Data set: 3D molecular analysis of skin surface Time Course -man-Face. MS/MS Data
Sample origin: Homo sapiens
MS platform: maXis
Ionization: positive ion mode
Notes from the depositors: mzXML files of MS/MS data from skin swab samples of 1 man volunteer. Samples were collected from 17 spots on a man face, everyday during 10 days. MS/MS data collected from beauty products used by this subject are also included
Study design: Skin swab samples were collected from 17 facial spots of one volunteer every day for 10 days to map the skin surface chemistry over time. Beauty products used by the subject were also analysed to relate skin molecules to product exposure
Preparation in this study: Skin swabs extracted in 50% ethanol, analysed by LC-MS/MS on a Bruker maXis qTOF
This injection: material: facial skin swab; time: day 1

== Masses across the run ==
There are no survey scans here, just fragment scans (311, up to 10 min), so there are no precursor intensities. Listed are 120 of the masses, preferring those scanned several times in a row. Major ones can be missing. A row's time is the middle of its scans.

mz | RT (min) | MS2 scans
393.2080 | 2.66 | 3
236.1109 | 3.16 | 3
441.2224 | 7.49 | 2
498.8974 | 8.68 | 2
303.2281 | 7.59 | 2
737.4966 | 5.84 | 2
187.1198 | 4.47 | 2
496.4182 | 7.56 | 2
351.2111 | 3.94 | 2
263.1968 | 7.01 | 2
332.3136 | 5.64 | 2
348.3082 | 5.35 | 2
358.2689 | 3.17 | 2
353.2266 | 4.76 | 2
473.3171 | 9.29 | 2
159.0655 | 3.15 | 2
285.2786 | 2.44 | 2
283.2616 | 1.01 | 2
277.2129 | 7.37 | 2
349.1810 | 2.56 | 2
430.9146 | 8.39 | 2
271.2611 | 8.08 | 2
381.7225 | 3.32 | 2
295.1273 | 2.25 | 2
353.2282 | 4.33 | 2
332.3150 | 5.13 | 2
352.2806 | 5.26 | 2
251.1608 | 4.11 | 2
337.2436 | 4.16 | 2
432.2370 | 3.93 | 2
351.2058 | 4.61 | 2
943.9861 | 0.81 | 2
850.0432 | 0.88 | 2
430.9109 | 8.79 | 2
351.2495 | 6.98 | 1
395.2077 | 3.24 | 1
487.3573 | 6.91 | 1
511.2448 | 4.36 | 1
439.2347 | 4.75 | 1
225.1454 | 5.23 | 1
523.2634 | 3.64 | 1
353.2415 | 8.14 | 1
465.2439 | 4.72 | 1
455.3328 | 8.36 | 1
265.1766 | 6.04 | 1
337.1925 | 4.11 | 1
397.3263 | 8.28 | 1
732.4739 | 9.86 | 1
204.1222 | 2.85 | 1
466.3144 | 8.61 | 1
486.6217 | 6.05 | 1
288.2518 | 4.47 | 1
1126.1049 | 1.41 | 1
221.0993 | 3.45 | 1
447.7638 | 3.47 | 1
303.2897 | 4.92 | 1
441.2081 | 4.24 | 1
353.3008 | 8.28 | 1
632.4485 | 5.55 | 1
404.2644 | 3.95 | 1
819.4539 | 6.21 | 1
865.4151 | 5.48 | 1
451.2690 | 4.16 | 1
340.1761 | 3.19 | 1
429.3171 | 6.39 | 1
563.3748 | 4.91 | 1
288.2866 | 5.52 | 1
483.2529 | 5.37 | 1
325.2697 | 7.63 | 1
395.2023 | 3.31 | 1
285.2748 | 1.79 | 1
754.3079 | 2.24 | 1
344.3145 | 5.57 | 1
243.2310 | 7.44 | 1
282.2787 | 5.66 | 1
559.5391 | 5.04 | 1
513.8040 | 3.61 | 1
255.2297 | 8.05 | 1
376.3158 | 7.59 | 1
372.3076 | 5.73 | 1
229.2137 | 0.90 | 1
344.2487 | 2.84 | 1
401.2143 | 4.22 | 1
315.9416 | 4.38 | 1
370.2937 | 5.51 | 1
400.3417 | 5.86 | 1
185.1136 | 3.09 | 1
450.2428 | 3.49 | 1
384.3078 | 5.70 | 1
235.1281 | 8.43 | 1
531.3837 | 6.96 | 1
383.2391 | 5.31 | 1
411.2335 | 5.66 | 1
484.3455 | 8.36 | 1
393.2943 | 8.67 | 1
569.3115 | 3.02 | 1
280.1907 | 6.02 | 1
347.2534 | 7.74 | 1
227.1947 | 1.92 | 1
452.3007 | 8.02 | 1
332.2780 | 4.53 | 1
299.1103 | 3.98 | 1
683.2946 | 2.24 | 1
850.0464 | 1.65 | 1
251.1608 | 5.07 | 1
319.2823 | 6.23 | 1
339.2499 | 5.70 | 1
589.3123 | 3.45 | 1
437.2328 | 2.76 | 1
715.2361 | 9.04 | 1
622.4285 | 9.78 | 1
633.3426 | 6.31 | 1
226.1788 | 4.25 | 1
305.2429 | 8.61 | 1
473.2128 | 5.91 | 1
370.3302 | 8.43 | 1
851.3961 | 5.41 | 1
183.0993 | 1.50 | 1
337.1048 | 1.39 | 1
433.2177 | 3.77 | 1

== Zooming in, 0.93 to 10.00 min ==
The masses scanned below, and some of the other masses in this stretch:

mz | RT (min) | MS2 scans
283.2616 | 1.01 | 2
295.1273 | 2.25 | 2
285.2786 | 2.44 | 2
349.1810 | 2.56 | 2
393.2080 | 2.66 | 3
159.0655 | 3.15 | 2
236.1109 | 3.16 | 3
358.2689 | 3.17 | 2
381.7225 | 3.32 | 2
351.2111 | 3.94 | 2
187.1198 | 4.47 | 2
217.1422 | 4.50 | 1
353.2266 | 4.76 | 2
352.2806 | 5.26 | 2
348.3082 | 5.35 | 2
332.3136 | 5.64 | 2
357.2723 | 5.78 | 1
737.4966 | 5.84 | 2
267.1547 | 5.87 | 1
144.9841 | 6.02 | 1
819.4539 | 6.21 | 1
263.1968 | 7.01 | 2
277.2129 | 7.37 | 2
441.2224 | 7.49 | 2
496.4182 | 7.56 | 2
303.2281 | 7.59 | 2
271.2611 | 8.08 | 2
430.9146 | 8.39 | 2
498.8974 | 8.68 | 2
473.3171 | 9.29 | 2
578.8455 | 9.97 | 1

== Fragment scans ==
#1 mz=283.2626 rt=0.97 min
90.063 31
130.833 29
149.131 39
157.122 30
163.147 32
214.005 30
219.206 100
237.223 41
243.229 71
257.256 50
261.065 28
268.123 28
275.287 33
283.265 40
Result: Best ion formula, uncertain: C18H35O2+. A better scan would help confirm this. Much of the strong signal is not assigned to this ion.

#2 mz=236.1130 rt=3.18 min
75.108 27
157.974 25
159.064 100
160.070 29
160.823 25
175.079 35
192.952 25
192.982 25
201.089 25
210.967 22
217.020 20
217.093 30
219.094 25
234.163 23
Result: Best ion formula, uncertain: C9H18NO6+. Another ion of the same compound would help confirm this. Much of the strong signal is not assigned to this ion.

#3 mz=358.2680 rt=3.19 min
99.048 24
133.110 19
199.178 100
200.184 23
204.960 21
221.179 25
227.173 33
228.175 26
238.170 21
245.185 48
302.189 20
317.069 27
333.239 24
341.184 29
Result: Best ion formula, uncertain: C18H36N3O4+.

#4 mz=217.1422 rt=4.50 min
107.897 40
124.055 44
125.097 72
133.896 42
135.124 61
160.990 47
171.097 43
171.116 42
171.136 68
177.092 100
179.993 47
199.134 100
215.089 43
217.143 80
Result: Best ion formula, uncertain: C11H21O4+. A better scan would help confirm this. Much of the strong signal is not assigned to this ion.

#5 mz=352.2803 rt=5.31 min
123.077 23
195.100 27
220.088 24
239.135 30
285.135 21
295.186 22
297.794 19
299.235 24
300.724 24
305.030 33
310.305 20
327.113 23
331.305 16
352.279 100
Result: Best ion formula, uncertain: C19H39NNaO3+. Another ion of the same compound would help confirm this.

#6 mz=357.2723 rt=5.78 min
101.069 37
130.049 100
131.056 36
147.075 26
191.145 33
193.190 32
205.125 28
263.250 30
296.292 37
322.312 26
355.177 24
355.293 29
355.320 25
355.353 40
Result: Best ion formula, uncertain: C19H37N2O4+. A better scan would help confirm this. Much of the strong signal is not assigned to this ion.

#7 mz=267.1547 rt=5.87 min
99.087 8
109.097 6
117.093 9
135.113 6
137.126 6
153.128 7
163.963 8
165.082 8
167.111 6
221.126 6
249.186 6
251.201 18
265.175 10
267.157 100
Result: Best ion formula, uncertain: C13H24NaO4+. Another ion of the same compound would help confirm this.

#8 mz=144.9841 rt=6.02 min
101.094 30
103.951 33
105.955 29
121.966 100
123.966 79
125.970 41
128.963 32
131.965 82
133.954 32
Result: Likely inorganic or metal-containing ion.

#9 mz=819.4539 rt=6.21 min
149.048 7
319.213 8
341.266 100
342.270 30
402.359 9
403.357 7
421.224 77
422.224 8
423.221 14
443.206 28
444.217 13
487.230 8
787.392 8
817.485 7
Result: Best ion formula, uncertain: C42H68NaO14+.
Peaks: 319.213 = C16H31O6+

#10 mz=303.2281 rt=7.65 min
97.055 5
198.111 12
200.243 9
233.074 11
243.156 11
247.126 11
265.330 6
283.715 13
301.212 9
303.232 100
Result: Best ion formula, uncertain: C18H32NaO2+. Another ion of the same compound would help confirm this.

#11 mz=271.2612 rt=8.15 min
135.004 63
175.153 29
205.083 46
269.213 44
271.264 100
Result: Best ion formula, uncertain: C17H35O2+. A better scan would help confirm this. Much of the strong signal is not assigned to this ion.

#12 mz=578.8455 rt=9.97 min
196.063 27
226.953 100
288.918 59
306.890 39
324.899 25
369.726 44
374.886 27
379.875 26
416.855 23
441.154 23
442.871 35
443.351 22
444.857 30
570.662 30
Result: Likely inorganic or metal-containing ion.

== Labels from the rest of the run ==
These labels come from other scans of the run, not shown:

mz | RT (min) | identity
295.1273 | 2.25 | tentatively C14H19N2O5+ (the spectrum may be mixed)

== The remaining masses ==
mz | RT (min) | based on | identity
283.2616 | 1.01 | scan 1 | tentatively C18H35O2+ (the spectrum may be mixed)
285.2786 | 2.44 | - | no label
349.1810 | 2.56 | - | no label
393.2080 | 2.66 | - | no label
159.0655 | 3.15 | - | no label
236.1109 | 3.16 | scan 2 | tentatively C9H18NO6+ (the spectrum may be mixed)
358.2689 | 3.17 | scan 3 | tentatively C18H36N3O4+
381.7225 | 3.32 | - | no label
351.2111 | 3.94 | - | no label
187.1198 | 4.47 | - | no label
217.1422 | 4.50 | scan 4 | tentatively C11H21O4+ (the spectrum may be mixed)
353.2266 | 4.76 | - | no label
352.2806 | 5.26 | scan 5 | tentatively C19H39NNaO3+
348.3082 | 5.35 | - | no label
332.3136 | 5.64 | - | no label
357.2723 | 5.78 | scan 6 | tentatively C19H37N2O4+ (the spectrum may be mixed)
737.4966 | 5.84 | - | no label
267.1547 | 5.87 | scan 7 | tentatively C13H24NaO4+
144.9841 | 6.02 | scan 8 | probably an inorganic or metal-containing ion
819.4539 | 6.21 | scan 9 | tentatively C42H68NaO14+
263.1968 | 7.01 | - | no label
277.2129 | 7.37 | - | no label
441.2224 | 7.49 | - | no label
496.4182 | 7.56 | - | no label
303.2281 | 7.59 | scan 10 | tentatively C18H32NaO2+
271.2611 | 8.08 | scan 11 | tentatively C17H35O2+ (the spectrum may be mixed)
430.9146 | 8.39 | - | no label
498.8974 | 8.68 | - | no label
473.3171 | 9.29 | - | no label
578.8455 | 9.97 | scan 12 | probably an inorganic or metal-containing ion